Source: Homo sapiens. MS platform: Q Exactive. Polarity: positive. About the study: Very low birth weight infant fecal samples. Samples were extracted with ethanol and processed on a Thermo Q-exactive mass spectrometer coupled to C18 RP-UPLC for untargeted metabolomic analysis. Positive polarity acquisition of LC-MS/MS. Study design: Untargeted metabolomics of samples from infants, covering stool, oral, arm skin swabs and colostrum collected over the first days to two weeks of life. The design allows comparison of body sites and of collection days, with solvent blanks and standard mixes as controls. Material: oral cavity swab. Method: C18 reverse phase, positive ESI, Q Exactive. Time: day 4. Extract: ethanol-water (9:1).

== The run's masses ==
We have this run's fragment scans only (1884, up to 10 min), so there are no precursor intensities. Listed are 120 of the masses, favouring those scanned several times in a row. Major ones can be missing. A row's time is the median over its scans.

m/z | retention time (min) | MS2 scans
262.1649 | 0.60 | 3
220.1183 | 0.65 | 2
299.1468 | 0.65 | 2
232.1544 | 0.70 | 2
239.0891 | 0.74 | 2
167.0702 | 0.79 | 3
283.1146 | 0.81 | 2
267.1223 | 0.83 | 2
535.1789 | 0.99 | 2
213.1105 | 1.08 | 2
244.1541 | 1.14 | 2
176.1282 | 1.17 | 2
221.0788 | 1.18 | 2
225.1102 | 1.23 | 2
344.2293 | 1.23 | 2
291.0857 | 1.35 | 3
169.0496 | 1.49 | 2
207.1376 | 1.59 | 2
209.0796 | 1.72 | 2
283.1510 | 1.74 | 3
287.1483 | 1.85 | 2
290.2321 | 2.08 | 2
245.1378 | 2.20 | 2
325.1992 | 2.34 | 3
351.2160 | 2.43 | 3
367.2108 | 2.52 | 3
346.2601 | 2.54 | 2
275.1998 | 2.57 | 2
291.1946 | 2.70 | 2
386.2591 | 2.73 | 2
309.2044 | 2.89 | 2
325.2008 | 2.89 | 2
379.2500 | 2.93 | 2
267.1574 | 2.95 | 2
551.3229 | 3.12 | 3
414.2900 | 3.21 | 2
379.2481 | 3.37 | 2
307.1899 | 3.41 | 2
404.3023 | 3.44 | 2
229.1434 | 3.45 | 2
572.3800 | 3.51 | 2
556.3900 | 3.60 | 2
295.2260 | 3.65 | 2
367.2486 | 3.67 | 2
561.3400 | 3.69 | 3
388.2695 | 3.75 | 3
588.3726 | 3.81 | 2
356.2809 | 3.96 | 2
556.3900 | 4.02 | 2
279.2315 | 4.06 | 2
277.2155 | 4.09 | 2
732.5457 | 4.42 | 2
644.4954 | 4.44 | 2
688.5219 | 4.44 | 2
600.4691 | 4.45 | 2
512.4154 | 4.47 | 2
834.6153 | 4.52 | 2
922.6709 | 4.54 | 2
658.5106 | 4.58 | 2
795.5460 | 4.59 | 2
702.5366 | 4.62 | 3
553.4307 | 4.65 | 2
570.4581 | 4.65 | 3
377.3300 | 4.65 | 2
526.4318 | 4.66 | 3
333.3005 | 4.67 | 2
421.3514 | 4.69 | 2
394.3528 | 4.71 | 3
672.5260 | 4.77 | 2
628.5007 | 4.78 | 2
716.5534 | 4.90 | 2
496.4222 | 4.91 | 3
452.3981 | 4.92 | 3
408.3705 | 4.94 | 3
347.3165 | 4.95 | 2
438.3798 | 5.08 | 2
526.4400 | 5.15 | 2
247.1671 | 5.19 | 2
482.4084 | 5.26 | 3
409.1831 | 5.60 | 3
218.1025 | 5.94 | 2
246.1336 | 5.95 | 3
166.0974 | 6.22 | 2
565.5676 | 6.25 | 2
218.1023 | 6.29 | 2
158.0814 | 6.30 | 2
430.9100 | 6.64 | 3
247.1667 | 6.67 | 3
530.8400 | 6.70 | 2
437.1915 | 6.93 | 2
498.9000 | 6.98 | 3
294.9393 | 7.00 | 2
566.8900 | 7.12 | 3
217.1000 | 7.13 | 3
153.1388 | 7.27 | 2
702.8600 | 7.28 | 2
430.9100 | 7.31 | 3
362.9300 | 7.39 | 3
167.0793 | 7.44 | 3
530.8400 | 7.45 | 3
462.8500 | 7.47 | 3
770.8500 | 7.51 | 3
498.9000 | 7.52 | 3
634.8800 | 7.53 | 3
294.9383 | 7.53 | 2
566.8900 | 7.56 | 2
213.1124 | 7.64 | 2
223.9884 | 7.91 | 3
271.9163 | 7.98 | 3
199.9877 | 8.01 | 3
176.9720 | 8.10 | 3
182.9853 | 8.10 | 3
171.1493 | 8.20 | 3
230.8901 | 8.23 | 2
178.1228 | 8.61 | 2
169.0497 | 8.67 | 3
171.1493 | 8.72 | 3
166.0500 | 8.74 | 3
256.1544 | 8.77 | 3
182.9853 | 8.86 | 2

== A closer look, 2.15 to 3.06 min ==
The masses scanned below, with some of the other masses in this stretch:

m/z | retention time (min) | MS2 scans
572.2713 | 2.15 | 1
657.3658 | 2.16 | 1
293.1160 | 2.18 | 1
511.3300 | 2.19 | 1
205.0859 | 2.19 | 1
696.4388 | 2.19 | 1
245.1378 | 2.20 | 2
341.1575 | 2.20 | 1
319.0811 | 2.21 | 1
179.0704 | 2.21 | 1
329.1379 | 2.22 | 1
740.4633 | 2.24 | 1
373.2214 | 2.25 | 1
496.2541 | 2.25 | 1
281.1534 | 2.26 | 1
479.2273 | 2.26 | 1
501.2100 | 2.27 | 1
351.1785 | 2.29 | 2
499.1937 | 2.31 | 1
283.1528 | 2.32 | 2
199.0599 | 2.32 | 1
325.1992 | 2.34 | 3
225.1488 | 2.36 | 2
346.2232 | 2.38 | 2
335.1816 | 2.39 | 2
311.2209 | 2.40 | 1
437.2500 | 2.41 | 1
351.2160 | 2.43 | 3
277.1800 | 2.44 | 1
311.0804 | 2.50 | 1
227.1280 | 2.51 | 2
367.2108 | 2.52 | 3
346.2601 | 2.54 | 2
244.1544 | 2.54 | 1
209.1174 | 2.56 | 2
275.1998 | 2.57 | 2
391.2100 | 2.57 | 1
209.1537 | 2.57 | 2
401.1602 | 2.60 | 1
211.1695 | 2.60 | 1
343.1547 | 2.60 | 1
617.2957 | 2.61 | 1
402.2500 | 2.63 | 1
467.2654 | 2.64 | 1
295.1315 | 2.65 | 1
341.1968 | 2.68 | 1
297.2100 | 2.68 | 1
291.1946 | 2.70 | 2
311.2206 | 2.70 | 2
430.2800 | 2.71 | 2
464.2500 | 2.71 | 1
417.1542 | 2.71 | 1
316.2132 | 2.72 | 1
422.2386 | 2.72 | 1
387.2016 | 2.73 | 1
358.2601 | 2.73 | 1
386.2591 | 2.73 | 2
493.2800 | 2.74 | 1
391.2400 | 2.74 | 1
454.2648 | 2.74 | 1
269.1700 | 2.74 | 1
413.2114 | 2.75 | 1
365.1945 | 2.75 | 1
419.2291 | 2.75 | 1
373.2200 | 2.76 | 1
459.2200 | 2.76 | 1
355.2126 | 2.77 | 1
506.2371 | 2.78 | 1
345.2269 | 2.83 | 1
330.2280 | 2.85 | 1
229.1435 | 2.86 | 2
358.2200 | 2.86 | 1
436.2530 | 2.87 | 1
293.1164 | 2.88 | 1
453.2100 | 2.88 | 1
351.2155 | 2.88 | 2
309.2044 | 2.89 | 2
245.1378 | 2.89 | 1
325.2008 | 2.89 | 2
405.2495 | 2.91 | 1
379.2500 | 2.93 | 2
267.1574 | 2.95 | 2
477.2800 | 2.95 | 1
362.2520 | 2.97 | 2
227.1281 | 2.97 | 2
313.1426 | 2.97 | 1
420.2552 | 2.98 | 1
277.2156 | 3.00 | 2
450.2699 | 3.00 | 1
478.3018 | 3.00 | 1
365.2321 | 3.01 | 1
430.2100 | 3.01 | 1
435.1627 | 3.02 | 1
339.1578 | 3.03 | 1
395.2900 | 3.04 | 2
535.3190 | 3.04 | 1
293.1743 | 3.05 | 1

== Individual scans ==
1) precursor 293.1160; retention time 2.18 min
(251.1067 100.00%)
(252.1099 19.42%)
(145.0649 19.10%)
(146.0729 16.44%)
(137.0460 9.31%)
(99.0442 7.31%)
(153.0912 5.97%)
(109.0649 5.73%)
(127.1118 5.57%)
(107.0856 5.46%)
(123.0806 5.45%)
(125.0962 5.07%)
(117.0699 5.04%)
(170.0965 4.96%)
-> Ion formula C19H17O3+; adduct and structure open. (p = 1.00).
Peaks: 99.0442: C5H7O2+ (C14H10O lost) | 107.0856: C8H11+ (C11H6O3 lost) | 109.0649: C7H9O+ (C12H8O2 lost) | 117.0699: C9H9+ (C10H8O3 lost) | 145.0649: C10H9O+ (C9H8O2 lost) | 146.0729: C10H10O+• | 251.1067: C17H15O2+ (C2H2O lost)

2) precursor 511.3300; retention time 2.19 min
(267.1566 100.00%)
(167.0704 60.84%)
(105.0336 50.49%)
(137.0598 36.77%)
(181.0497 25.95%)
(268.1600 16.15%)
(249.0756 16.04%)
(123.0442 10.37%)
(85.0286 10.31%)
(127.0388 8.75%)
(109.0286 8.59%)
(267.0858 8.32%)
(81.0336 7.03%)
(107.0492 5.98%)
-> Small ions: 123.0442 C7H7O2+, 109.0286 C6H5O2+, 85.0286 C4H5O2+, 81.0336 C5H5O+. Formula: undetermined. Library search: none.

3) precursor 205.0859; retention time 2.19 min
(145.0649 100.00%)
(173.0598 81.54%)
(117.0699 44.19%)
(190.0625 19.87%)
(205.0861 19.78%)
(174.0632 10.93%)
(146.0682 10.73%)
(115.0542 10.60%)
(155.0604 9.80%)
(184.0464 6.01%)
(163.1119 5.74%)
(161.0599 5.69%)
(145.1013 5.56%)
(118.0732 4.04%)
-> Level 3: related to the [M+H-H2O]+ ion of Sinapyl alcohol, COc1cc(C=CCO)cc(OC)c1O, with +C (+12.0000 Da). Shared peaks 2, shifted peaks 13. Ion formula C12H13O3+. The formula is firmer than the structure.
Peaks: 115.0542: C9H7+ (C3H6O3 lost) | 117.0699: C9H9+ (C3H4O3 lost) | 145.0649: C10H9O+ (C2H4O2 lost) | 161.0599: C10H9O2+ (C2H4O lost) | 173.0598: C11H9O2+ (CH4O lost) | 190.0625: C11H10O3+• | 205.0861: C12H13O3+ (precursor)

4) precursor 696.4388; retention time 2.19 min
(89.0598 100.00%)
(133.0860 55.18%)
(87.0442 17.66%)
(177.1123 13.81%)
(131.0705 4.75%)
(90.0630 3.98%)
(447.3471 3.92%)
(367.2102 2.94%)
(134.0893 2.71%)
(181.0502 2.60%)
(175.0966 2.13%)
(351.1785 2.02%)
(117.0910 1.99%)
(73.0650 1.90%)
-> [M+NH4]+ of C30H62O16, probably HO-PEG15-OH, OCCOCCOCCOCCOCCOCCOCCOCCOCCOCCOCCOCCOCCOCCOCCO. (p = 0.89). Class: Organooxygen compounds.
Possible structures for C30H62O16 [M+NH4]+ (probability): 89% HO-PEG15-OH, OCCOCCOCCOCCOCCOCCOCCOCCOCCOCCOCCOCCOCCOCCOCCO | 11% something else
Peaks: 87.0442: C4H7O2+ | 89.0598: C4H9O2+ from *CCOCCO | 131.0705: C6H11O3+ | 133.0860: C6H13O3+ from *CCOCCOCCO | 177.1123: C8H17O4+ from *CCOCCOCCOCCO

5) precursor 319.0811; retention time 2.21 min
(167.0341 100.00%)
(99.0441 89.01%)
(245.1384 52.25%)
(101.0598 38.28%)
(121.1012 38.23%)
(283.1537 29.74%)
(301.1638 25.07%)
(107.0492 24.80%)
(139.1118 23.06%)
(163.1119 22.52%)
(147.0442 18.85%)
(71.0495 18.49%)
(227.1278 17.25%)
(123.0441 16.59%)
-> Ion C16H15O7+, likely [M+H]+ of C16H14O7; structure open. (p = 0.89). Class: Flavonoids.
Possible structures for C16H14O7 [M+H]+ (probability): 9% O=Cc1c(O)cc(O)c2c1OC(c1ccc(O)c(O)c1)C(O)C2 | 8% O=Cc1c(O)cc2c(c1O)CC(O)C(c1ccc(O)c(O)c1)O2 | 83% something else
Peaks: 71.0495: C4H7O+ | 99.0441: C5H7O2+ | 101.0598: C5H9O2+ | 107.0492: C7H7O+ | 123.0441: C7H7O2+ (C9H8O5 lost) | 147.0442: C9H7O2+ (C7H8O5 lost) | 167.0341: C8H7O4+ (C8H8O3 lost)

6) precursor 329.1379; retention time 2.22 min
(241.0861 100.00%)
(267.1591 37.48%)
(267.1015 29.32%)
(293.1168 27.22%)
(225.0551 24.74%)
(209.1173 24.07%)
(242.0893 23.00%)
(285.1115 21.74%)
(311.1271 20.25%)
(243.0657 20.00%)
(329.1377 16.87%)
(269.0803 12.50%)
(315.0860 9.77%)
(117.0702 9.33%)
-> Ion C19H21O5+, likely [M+H]+ of C19H20O5; structure open. (p = 0.85).
Peaks: 117.0702: C9H9+ | 209.1173: C12H17O3+ (C7H4O2 lost) | 225.0551: C14H9O3+ (C5H12O2 lost) | 241.0861: C15H13O3+ (C4H8O2 lost) | 243.0657: C14H11O4+ (C5H10O lost) | 267.1015: C17H15O3+ (C2H6O2 lost) | 269.0803: C16H13O4+ (C3H8O lost) | 285.1115: C17H17O4+ (C2H4O lost) | 293.1168: C19H17O3+ (2 H2O lost) | 311.1271: C19H19O4+ (H2O lost) | 329.1377: C19H21O5+ (precursor)

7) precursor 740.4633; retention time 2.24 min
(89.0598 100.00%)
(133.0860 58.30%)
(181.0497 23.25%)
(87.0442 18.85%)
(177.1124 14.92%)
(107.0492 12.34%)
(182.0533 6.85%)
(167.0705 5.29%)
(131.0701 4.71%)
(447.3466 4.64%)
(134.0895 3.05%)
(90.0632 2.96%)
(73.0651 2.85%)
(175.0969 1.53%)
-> [M+NH4]+ of C32H66O17, probably HO-PEG16-OH, OCCOCCOCCOCCOCCOCCOCCOCCOCCOCCOCCOCCOCCOCCOCCOCCO. (p = 0.81).
Possible structures for C32H66O17 [M+NH4]+ (probability): 81% HO-PEG16-OH, OCCOCCOCCOCCOCCOCCOCCOCCOCCOCCOCCOCCOCCOCCOCCOCCO | 19% something else
Peaks: 87.0442: C4H7O2+ | 89.0598: C4H9O2+ from *CCOCCO | 107.0492: C7H7O+ | 131.0701: C6H11O3+ | 133.0860: C6H13O3+ from *CCOCCOCCO | 167.0705: C9H11O3+ | 177.1124: C8H17O4+ from *CCOCCOCCOCCO | 181.0497: C9H9O4+

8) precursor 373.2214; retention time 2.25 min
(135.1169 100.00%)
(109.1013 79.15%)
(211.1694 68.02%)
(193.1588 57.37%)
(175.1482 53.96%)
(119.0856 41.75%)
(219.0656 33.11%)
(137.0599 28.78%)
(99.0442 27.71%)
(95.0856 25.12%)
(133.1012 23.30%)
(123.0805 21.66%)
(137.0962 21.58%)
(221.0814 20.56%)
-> Ion C19H33O7+, likely [M+H]+ of C19H32O7; structure open. (p = 0.93).
Possible structures for C19H32O7 [M+H]+ (probability): 12% CC1=CC(=O)CC(C)(C)C1CCC(C)OC1OC(CO)C(O)C(O)C1O | 88% something else
Peaks: 95.0856: C7H11+ | 99.0442: C5H7O2+ | 109.1013: C8H13+ | 119.0856: C9H11+ | 133.1012: C10H13+ | 135.1169: C10H15+ | 137.0599: C8H9O2+ | 137.0962: C9H13O+ | 175.1482: C13H19+ (C6H14O7 lost) | 193.1588: C13H21O+ (C6H12O6 lost) | 211.1694: C13H23O2+ (C6H10O5 lost)

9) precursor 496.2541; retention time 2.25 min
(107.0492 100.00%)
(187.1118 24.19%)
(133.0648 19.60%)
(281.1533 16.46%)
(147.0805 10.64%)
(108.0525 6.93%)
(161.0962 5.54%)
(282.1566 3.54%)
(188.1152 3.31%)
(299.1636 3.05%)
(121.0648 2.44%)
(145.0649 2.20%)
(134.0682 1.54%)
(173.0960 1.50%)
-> Tentatively OCC1OC(OC(CCc2ccc(O)cc2)CC(O)CCc2ccc(O)cc2)C(O)C(O)C1O or a related isomer (C25H34O9, [M+NH4]+). (p = 0.52).
Peaks: 107.0492: C7H7O+ | 133.0648: C9H9O+ | 147.0805: C10H11O+ | 161.0962: C11H13O+ | 187.1118: C13H15O+

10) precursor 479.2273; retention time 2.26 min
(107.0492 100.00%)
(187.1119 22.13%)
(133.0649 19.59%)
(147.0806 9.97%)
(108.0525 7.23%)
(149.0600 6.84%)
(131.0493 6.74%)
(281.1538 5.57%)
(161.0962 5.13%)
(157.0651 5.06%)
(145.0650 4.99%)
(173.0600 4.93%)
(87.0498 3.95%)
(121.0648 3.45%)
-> Elutes with scan 9, and together they fit one molecule, C25H34O9, as [M+NH4]+ there and [M+H]+ here. Tentatively OCC1OC(OC(CCc2ccc(O)cc2)CC(O)CCc2ccc(O)cc2)C(O)C(O)C1O or a related isomer (C25H34O9, [M+H]+). (p = 0.51).
Possible structures for C25H34O9 [M+H]+ (probability): 24% OCC1OC(OC(CCc2ccc(O)cc2)CC(O)CCc2ccc(O)cc2)C(O)C(O)C1O | 76% something else
Peaks: 107.0492: C7H7O+ | 131.0493: C9H7O+ | 133.0649: C9H9O+ | 145.0650: C10H9O+ | 147.0806: C10H11O+ | 149.0600: C9H9O2+ | 157.0651: C11H9O+ | 161.0962: C11H13O+ | 173.0600: C11H9O2+ | 187.1119: C13H15O+ | 281.1538: C19H21O2+ (C6H14O7 lost)

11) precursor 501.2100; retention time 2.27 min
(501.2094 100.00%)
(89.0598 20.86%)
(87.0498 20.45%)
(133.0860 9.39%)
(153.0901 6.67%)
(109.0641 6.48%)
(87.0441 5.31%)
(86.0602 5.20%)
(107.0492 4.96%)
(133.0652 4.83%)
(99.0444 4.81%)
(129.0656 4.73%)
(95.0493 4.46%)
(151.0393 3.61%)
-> Comes out with scan 9, and together they fit one molecule, C25H34O9, as [M+NH4]+ there and [M+Na]+ here. So this ion is probably C25H34NaO9+.
Peaks: 87.0441: C4H7O2+ | 89.0598: C4H9O2+ | 95.0493: C6H7O+ | 99.0444: C5H7O2+ | 107.0492: C7H7O+ | 109.0641: C7H9O+ | 133.0652: C9H9O+ | 133.0860: C6H13O3+ | 151.0393: C8H7O3+ | 501.2094: C25H34NaO9+ (precursor)

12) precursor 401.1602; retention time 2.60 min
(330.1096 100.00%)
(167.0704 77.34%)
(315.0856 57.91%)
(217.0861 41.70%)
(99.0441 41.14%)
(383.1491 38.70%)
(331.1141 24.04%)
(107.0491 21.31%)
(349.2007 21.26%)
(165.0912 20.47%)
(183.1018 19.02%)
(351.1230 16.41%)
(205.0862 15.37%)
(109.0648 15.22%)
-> Ion formula C22H25O7+; adduct and structure open. This ion alone may not settle the call. (p = 0.94).
Peaks: 99.0441: C5H7O2+ | 107.0491: C7H7O+ | 109.0648: C7H9O+ | 165.0912: C10H13O2+ | 167.0704: C9H11O3+ | 183.1018: C10H15O3+ | 205.0862: C12H13O3+ (C10H12O4 lost) | 217.0861: C13H13O3+ (C9H12O4 lost) | 315.0856: C17H15O6+ (C5H10O lost) | 330.1096: C18H18O6+• | 351.1230: C21H19O5+ | 383.1491: C22H23O6+ (H2O lost)

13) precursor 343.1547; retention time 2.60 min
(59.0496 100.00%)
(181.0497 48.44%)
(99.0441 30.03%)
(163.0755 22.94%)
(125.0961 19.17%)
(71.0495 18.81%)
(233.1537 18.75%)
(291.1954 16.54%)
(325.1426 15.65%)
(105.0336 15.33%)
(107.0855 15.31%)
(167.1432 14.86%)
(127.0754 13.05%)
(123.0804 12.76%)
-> Best ion formula, uncertain: C20H23O5+. (p = 0.81).
Peaks: 59.0496: C3H7O+ | 71.0495: C4H7O+ | 99.0441: C5H7O2+ | 105.0336: C7H5O+ | 107.0855: C8H11+ | 125.0961: C8H13O+ | 127.0754: C7H11O2+ | 163.0755: C10H11O2+ (C10H12O3 lost) | 181.0497: C9H9O4+ (C11H14O lost) | 325.1426: C20H21O4+ (H2O lost)

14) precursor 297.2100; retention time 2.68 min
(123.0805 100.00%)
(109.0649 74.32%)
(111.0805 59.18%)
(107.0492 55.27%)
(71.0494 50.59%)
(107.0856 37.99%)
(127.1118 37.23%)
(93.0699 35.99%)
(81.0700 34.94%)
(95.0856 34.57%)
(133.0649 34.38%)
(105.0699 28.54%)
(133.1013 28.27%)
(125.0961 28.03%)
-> Small ions: 133.1013 C10H13+, 107.0856 C8H11+, 105.0699 C8H9+, 95.0856 C7H11+, 93.0699 C7H9+, 81.0700 C6H9+, 71.0494 C4H7O+. Formula: undetermined. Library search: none.

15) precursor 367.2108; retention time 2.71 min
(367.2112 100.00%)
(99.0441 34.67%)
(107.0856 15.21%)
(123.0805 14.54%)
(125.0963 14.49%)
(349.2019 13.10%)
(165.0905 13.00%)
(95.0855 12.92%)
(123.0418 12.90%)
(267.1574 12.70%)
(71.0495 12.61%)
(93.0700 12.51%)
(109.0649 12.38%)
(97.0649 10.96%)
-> Best ion formula, uncertain: C20H31O6+. (p = 0.67).
Peaks: 71.0495: C4H7O+ | 93.0700: C7H9+ | 95.0855: C7H11+ | 97.0649: C6H9O+ | 99.0441: C5H7O2+ | 107.0856: C8H11+ | 109.0649: C7H9O+ | 125.0963: C8H13O+ | 165.0905: C10H13O2+ | 349.2019: C20H29O5+ (H2O lost) | 367.2112: C20H31O6+ (precursor)

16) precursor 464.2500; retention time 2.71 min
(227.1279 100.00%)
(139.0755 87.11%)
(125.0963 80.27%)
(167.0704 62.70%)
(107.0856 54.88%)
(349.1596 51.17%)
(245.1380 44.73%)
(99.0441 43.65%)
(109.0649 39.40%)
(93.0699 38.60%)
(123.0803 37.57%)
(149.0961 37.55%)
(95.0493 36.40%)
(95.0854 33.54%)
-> Ion C21H38NO10+, likely [M+NH4]+ of C21H34O10; structure open. (p = 0.92).
Peaks: 93.0699: C7H9+ | 95.0493: C6H7O+ | 95.0854: C7H11+ | 99.0441: C5H7O2+ | 107.0856: C8H11+ | 109.0649: C7H9O+ | 125.0963: C8H13O+ | 139.0755: C8H11O2+ | 149.0961: C10H13O+ | 167.0704: C9H11O3+ | 227.1279: C12H19O4+ | 245.1380: C12H21O5+

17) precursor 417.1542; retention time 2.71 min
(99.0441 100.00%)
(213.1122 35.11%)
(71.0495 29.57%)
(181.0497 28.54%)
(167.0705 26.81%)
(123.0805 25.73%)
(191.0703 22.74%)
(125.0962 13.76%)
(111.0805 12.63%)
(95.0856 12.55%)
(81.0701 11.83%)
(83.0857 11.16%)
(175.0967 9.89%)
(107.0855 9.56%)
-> Ion C22H25O8+, likely [M+H-H2O]+ of C22H26O9; structure open. This scan alone may not settle the call. (p = 0.76).
Possible structures (probability): 35% Ciwujiatone, COc1cc(C(=O)C2COC(c3cc(OC)c(O)c(OC)c3)C2CO)cc(OC)c1O as [M+H-H2O]+ | 5% COc1cc(C2OCC3C(c4cc(OC)c(O)c(OC)c4)OCC23)cc(C=O)c1O as [M+H]+ | 60% something else
Peaks: 71.0495: C4H7O+ | 81.0701: C6H9+ | 83.0857: C6H11+ | 95.0856: C7H11+ | 99.0441: C5H7O2+ | 107.0855: C8H11+ | 111.0805: C7H11O+ | 125.0962: C8H13O+ | 167.0705: C9H11O3+ | 175.0967: C8H15O4+ | 181.0497: C9H9O4+ | 191.0703: C11H11O3+ | 213.1122: C11H17O4+

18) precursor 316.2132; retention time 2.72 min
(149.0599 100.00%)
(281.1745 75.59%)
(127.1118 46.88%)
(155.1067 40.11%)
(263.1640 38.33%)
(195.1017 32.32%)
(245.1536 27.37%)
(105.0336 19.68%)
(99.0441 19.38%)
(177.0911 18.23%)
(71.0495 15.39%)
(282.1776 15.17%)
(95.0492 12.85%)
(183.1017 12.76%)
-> Ion C16H30NO5+, likely [M+NH4]+ of C16H26O5; structure open. (p = 0.77).
Peaks: 71.0495: C4H7O+ | 95.0492: C6H7O+ | 99.0441: C5H7O2+ | 105.0336: C7H5O+ | 127.1118: C8H15O+ (C8H15NO4 lost) | 149.0599: C9H9O2+ | 155.1067: C9H15O2+ (C7H15NO3 lost) | 183.1017: C10H15O3+ (C6H15NO2 lost) | 245.1536: C16H21O2+ | 263.1640: C16H23O3+ (2 H2O + NH3 lost) | 281.1745: C16H25O4+ (H2O + NH3 lost)

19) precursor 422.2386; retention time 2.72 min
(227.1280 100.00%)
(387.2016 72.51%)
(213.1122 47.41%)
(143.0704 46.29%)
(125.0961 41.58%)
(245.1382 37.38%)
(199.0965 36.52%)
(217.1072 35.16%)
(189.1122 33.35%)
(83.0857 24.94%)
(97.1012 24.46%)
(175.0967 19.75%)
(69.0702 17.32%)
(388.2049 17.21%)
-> Best ion formula, uncertain: C19H36NO9+.
Peaks: 69.0702: C5H9+ | 83.0857: C6H11+ | 97.1012: C7H13+ | 125.0961: C8H13O+ | 143.0704: C7H11O3+ | 175.0967: C8H15O4+ | 189.1122: C9H17O4+ | 199.0965: C10H15O4+ | 213.1122: C11H17O4+ | 217.1072: C10H17O5+ | 227.1280: C12H19O4+ (C7H17NO5 lost) | 245.1382: C12H21O5+ (C7H15NO4 lost) | 387.2016: C19H31O8+ (H2O + NH3 lost)

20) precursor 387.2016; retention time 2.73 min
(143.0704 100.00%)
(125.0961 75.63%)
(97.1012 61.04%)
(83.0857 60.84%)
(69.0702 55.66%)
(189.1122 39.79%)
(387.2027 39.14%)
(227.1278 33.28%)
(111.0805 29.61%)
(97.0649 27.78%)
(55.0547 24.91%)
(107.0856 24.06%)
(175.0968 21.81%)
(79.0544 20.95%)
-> Ion C19H31O8+, likely [M+H]+ of C19H30O8; structure open. (p = 0.79).
Peaks: 55.0547: C4H7+ | 69.0702: C5H9+ | 79.0544: C6H7+ | 83.0857: C6H11+ | 97.0649: C6H9O+ | 97.1012: C7H13+ | 107.0856: C8H11+ | 111.0805: C7H11O+ | 125.0961: C8H13O+ | 143.0704: C7H11O3+ | 175.0968: C8H15O4+ | 189.1122: C9H17O4+ (C10H14O4 lost) | 227.1278: C12H19O4+ (C7H12O4 lost) | 387.2027: C19H31O8+ (precursor)

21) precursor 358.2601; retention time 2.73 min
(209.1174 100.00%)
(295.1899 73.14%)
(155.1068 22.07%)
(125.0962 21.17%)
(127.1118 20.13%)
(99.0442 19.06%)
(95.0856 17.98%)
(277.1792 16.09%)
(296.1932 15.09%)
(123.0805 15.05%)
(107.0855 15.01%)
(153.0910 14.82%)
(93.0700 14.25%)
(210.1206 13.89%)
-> Best ion formula, uncertain: C19H36NO5+. (p = 0.64).
Peaks: 93.0700: C7H9+ | 95.0856: C7H11+ | 99.0442: C5H7O2+ | 107.0855: C8H11+ | 125.0962: C8H13O+ | 127.1118: C8H15O+ | 153.0910: C9H13O2+ | 155.1068: C9H15O2+ | 277.1792: C17H25O3+ | 295.1899: C17H27O4+

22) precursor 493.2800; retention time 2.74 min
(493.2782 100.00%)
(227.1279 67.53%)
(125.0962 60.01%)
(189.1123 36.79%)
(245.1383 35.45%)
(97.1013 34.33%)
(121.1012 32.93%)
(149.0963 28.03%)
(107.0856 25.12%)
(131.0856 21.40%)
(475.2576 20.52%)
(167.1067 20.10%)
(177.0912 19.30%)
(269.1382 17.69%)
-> Tentative formulas, best first: C27H41O8+ 0.73. Under C27H41O8+: peaks explained: 269.1382 C14H21O5+, 245.1383 C12H21O5+, 227.1279 C12H19O4+, 189.1123 C9H17O4+, 177.0912 C11H13O2+, 167.1067 C10H15O2+, 149.0963 C10H13O+, 131.0856 C10H11+, 125.0962 C8H13O+, 121.1012 C9H13+, 107.0856 C8H11+, 97.1013 C7H13+. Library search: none.

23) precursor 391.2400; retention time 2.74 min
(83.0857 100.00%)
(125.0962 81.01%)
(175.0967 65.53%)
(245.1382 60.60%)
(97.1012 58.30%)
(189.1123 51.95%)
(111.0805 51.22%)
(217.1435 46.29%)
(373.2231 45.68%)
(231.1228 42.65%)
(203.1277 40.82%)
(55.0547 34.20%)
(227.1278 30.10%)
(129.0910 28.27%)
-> Small ions: 97.1012 C7H13+, 83.0857 C6H11+, 55.0547 C4H7+. Formula: undetermined. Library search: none.

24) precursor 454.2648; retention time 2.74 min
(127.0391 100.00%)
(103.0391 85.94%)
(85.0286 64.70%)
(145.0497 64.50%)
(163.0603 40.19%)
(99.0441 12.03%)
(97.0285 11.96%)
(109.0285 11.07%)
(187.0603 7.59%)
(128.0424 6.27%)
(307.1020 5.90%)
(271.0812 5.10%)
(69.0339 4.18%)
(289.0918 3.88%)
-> Ion C20H40NO10+, likely [M+NH4]+ of C20H36O10; structure open. (p = 0.99).
Possible structures for C20H36O10 [M+NH4]+ (probability): 16% CCCCCC(CC)OC1OC(COC(=O)CC(C)(O)CC(=O)O)C(O)C(O)C1O | 3% CCCCCCCCOC1OC(COC(=O)CC(C)(O)CC(=O)O)C(O)C(O)C1O (in silico) | 81% something else
Peaks: 69.0339: C4H5O+ | 85.0286: C4H5O2+ | 97.0285: C5H5O2+ | 99.0441: C5H7O2+ | 103.0391: C4H7O3+ | 109.0285: C6H5O2+ | 127.0391: C6H7O3+ | 145.0497: C6H9O4+ | 163.0603: C6H11O5+ | 187.0603: C8H11O5+

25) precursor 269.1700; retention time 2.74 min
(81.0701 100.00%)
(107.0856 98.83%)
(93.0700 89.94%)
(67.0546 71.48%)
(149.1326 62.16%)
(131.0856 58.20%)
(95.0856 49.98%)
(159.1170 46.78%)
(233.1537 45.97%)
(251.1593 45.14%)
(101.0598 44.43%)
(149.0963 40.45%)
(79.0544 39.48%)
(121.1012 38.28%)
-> Losses from the precursor: H2O to 251.1593. Small ions: 149.1326 C11H17+, 149.0963 C10H13O+, 121.1012 C9H13+, 107.0856 C8H11+, 95.0856 C7H11+, 93.0700 C7H9+, 81.0701 C6H9+, 79.0544 C6H7+, 67.0546 C5H7+. Tentative formulas, best first: C10H25N2O6+ 0.20. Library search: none.

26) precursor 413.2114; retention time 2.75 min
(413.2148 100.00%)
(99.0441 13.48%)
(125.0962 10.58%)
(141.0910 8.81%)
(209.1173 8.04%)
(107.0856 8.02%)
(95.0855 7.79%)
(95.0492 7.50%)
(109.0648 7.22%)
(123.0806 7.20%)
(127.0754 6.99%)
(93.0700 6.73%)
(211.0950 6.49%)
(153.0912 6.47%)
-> Tentative formulas, best first: C28H29O3+ 0.75. Under C28H29O3+: fragments: 209.1173 C12H17O3+, 153.0912 C9H13O2+, 141.0910 C8H13O2+, 127.0754 C7H11O2+, 125.0962 C8H13O+, 109.0648 C7H9O+, 107.0856 C8H11+, 99.0441 C5H7O2+, 95.0855 C7H11+, 95.0492 C6H7O+, 93.0700 C7H9+. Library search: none.

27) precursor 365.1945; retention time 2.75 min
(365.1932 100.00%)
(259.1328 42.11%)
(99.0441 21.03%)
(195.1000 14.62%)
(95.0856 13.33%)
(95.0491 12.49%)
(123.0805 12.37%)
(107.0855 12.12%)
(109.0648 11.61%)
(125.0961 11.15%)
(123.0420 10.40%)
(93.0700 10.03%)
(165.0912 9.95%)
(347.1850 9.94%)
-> Losses from the precursor: H2O to 347.1850. Small ions: 107.0855 C8H11+, 95.0856 C7H11+, 93.0700 C7H9+. Tentative formulas, best first: C18H30NaO6+ 0.24. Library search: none.

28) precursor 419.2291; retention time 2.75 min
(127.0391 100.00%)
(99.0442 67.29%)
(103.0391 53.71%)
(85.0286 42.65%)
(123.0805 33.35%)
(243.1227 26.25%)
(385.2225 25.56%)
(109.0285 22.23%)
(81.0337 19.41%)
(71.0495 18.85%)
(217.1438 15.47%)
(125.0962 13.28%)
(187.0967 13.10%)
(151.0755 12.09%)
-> Best ion formula, uncertain: C20H35O9+.
Peaks: 71.0495: C4H7O+ | 81.0337: C5H5O+ | 85.0286: C4H5O2+ | 99.0442: C5H7O2+ | 103.0391: C4H7O3+ | 109.0285: C6H5O2+ | 125.0962: C8H13O+ | 127.0391: C6H7O3+ | 151.0755: C9H11O2+ | 187.0967: C9H15O4+ | 217.1438: C11H21O4+ | 243.1227: C12H19O5+ (C8H16O4 lost)

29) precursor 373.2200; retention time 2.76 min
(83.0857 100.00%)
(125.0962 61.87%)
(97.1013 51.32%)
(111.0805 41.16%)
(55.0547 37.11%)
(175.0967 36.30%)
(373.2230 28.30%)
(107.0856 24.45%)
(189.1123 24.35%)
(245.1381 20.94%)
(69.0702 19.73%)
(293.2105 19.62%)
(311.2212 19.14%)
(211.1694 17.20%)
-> Ion C19H33O7+, likely [M+H]+ of C19H32O7; structure open. (p = 0.71).
Peaks: 55.0547: C4H7+ | 69.0702: C5H9+ | 83.0857: C6H11+ | 97.1013: C7H13+ | 107.0856: C8H11+ | 111.0805: C7H11O+ | 125.0962: C8H13O+ | 175.0967: C8H15O4+ (C11H18O3 lost) | 189.1123: C9H17O4+ (C10H16O3 lost) | 211.1694: C13H23O2+ (C6H10O5 lost) | 245.1381: C12H21O5+ (C7H12O2 lost) | 293.2105: C18H29O3+ (CH4O4 lost) | 311.2212: C18H31O4+ (CH2O3 lost) | 373.2230: C19H33O7+ (precursor)

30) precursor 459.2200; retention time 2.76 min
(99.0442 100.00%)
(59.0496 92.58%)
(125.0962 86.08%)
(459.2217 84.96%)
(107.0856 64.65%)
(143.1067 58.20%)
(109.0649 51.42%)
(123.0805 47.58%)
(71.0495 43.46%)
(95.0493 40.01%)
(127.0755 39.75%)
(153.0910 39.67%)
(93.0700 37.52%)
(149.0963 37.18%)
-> Comes out with scan 24, and together they fit one molecule, C20H36O10, as [M+NH4]+ there and [M+Na]+ here. The ion is then C20H36NaO10+.
Peaks: 59.0496: C3H7O+ | 71.0495: C4H7O+ | 93.0700: C7H9+ | 95.0493: C6H7O+ | 99.0442: C5H7O2+ | 107.0856: C8H11+ | 109.0649: C7H9O+ | 125.0962: C8H13O+ | 127.0755: C7H11O2+ | 143.1067: C8H15O2+ | 149.0963: C10H13O+ | 153.0910: C9H13O2+ | 459.2217: C20H36NaO10+ (precursor)

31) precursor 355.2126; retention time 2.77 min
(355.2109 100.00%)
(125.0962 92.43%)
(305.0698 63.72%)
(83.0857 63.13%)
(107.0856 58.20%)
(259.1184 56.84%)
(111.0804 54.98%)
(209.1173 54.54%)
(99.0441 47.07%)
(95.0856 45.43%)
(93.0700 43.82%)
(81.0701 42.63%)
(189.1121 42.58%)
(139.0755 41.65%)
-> Best ion formula, uncertain: C19H31O6+. (p = 0.81).
Peaks: 81.0701: C6H9+ | 83.0857: C6H11+ | 93.0700: C7H9+ | 95.0856: C7H11+ | 99.0441: C5H7O2+ | 107.0856: C8H11+ | 111.0804: C7H11O+ | 125.0962: C8H13O+ | 139.0755: C8H11O2+ | 189.1121: C9H17O4+ (C10H14O2 lost) | 209.1173: C12H17O3+ (C7H14O3 lost) | 259.1184: C12H19O6+ (C7H12 lost) | 355.2109: C19H31O6+ (precursor)

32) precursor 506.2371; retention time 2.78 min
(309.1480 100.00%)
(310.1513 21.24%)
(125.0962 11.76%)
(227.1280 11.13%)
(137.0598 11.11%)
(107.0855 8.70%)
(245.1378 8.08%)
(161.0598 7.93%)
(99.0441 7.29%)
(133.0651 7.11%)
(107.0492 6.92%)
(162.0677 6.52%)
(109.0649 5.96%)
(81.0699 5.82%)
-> Ion C26H36NO9+, likely [M+NH4]+ of C26H32O9; structure open. (p = 0.94).
Peaks: 81.0699: C6H9+ | 99.0441: C5H7O2+ | 107.0492: C7H7O+ | 107.0855: C8H11+ | 109.0649: C7H9O+ | 125.0962: C8H13O+ | 133.0651: C9H9O+ | 137.0598: C8H9O2+ | 161.0598: C10H9O2+ | 227.1280: C12H19O4+ | 245.1378: C12H21O5+ | 309.1480: C20H21O3+ (C6H15NO6 lost)

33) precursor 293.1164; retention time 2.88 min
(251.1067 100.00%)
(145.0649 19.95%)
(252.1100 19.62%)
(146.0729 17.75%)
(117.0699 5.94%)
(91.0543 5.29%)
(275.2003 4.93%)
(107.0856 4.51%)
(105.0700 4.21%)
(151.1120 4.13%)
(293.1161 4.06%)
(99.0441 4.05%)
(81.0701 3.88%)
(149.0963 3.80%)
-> Ion formula C19H17O3+; adduct and structure open. (p = 1.00).
Peaks: 91.0543: C7H7+ | 99.0441: C5H7O2+ (C14H10O lost) | 105.0700: C8H9+ (C11H8O3 lost) | 107.0856: C8H11+ (C11H6O3 lost) | 117.0699: C9H9+ (C10H8O3 lost) | 145.0649: C10H9O+ (C9H8O2 lost) | 146.0729: C10H10O+• | 251.1067: C17H15O2+ (C2H2O lost) | 293.1161: C19H17O3+ (precursor)

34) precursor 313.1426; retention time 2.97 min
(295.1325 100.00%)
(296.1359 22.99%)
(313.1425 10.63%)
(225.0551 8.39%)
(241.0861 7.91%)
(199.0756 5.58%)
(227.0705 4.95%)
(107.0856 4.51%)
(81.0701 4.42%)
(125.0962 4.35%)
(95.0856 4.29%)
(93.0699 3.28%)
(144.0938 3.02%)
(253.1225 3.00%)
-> Ion C19H21O4+, likely [M+H]+ of C19H20O4; structure open. (p = 0.86).
Peaks: 81.0701: C6H9+ | 95.0856: C7H11+ | 107.0856: C8H11+ | 125.0962: C8H13O+ (C11H8O3 lost) | 199.0756: C13H11O2+ (C6H10O2 lost) | 225.0551: C14H9O3+ (C5H12O lost) | 227.0705: C14H11O3+ (C5H10O lost) | 241.0861: C15H13O3+ (C4H8O lost) | 295.1325: C19H19O3+ (H2O lost) | 313.1425: C19H21O4+ (precursor)

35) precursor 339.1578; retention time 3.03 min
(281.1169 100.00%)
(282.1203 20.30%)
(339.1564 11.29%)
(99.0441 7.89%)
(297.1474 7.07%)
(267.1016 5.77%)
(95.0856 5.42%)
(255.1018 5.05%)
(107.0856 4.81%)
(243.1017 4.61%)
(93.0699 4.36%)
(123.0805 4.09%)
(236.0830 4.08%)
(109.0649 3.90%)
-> Small ions: 95.0856 C7H11+. Tentative formulas, best first: C21H23O4+ 0.36. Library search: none.

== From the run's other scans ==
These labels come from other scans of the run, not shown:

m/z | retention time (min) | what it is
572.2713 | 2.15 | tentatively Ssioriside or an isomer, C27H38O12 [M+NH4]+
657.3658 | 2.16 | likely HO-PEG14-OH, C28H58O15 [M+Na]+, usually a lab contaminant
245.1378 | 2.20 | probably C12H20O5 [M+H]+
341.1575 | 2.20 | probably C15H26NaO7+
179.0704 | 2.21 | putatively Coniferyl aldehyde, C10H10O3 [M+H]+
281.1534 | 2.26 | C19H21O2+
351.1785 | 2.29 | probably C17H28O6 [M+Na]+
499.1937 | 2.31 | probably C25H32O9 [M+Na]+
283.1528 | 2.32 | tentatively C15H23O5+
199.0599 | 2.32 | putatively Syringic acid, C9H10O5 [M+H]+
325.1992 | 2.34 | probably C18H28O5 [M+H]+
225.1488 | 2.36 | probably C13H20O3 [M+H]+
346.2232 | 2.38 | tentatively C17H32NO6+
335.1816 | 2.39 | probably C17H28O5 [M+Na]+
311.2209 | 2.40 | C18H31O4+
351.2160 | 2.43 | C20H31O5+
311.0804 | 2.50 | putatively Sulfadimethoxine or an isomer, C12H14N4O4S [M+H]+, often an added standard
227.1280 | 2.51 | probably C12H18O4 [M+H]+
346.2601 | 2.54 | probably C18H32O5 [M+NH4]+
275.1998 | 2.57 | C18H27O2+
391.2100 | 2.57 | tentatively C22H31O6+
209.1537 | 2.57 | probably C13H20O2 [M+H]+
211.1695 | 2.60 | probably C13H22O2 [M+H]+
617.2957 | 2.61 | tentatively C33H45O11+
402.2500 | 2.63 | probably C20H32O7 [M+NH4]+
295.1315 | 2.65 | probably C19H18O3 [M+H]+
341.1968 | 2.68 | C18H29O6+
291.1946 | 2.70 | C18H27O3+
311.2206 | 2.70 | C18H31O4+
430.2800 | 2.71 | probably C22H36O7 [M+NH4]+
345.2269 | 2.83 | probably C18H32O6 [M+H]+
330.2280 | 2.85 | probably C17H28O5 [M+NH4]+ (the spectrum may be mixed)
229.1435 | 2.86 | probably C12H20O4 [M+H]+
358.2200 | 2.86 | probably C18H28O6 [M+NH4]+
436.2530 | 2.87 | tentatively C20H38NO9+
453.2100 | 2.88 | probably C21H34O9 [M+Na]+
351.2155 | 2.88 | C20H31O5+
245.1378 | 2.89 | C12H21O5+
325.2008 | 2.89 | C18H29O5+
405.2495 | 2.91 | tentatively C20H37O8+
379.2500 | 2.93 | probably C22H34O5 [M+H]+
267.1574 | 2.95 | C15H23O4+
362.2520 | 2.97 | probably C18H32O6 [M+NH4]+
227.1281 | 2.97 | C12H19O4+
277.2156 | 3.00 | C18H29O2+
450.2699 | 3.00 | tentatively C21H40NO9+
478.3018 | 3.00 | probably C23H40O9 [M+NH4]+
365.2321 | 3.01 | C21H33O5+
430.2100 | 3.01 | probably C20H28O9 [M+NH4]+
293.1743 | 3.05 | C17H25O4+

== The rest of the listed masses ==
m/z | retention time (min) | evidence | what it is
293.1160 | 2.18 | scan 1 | C19H17O3+
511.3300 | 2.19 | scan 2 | no label
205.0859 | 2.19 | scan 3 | C12H13O3+
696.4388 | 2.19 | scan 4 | likely HO-PEG15-OH, C30H62O16 [M+NH4]+, usually a lab contaminant
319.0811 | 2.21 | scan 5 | probably C16H14O7 [M+H]+
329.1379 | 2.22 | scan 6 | probably C19H20O5 [M+H]+
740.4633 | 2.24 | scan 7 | likely HO-PEG16-OH, C32H66O17 [M+NH4]+, usually a lab contaminant
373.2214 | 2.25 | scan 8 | probably C19H32O7 [M+H]+
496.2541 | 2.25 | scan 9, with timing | probably [M+NH4]+ of the molecule that gives 479.2273 (C25H34O9)
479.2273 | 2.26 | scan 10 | tentatively OCC1OC(OC(CCc2ccc(O)cc2)CC(O)CCc2ccc(O)cc2)C(O)C(O)C1O or an isomer, C25H34O9 [M+H]+
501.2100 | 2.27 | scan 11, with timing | probably [M+Na]+ of the molecule that gives 479.2273 (C25H34O9)
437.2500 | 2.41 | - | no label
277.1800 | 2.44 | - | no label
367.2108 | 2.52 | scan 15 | tentatively C20H31O6+
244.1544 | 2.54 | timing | probably [M+NH4]+ of the molecule that gives 227.1280 (C12H18O4)
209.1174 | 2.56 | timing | probably [M+H-H2O]+ of the molecule that gives 227.1280 (C12H18O4)
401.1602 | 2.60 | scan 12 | probably C22H25O7+
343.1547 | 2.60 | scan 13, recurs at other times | tentatively C20H23O5+ (perhaps background, or a peak's tail)
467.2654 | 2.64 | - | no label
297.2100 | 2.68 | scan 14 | no label
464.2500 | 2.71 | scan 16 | probably C21H34O10 [M+NH4]+
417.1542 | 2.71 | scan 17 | probably C22H26O9 [M+H-H2O]+
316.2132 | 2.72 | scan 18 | probably C16H26O5 [M+NH4]+
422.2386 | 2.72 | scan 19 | tentatively C19H36NO9+
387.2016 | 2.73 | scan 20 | probably C19H30O8 [M+H]+
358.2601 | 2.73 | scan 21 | tentatively C19H36NO5+
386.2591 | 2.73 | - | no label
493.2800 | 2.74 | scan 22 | no label
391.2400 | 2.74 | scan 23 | no label
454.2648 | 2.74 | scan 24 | probably C20H36O10 [M+NH4]+
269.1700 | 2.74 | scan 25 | no label
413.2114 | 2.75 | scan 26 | no label
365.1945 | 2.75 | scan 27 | no label
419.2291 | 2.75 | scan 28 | tentatively C20H35O9+
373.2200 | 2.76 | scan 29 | probably C19H32O7 [M+H]+
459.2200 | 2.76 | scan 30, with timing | probably [M+Na]+ of the molecule that gives 454.2648 (C20H36O10)
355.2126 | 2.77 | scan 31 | tentatively C19H31O6+
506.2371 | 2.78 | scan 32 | probably C26H32O9 [M+NH4]+
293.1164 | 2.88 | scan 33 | C19H17O3+
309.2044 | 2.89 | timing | probably [M+H-2H2O]+ of the molecule that gives 362.2520 (C18H32O6)
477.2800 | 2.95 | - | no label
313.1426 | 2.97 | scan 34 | probably C19H20O4 [M+H]+
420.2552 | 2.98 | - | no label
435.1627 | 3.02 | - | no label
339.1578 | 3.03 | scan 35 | no label
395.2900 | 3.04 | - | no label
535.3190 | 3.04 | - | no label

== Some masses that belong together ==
- At 2.26 min, 3 masses probably come from one molecule, tentatively OCC1OC(OC(CCc2ccc(O)cc2)CC(O)CCc2ccc(O)cc2)C(O)C(O)C1O or an isomer (C25H34O9): 479.2273 [M+H]+, 501.2100 [M+Na]+ and 496.2541 [M+NH4]+.
- At 2.51 min, 3 masses probably come from one molecule, C12H18O4: 227.1280 [M+H]+, 244.1544 [M+NH4]+ and 209.1174 [M+H-H2O]+.
- At 2.74 min, 2 masses probably come from one molecule, C20H36O10: 454.2648 [M+NH4]+ and 459.2200 [M+Na]+.
- At 2.97 min, 2 masses probably come from one molecule, C18H32O6: 362.2520 [M+NH4]+ and 309.2044 [M+H-2H2O]+.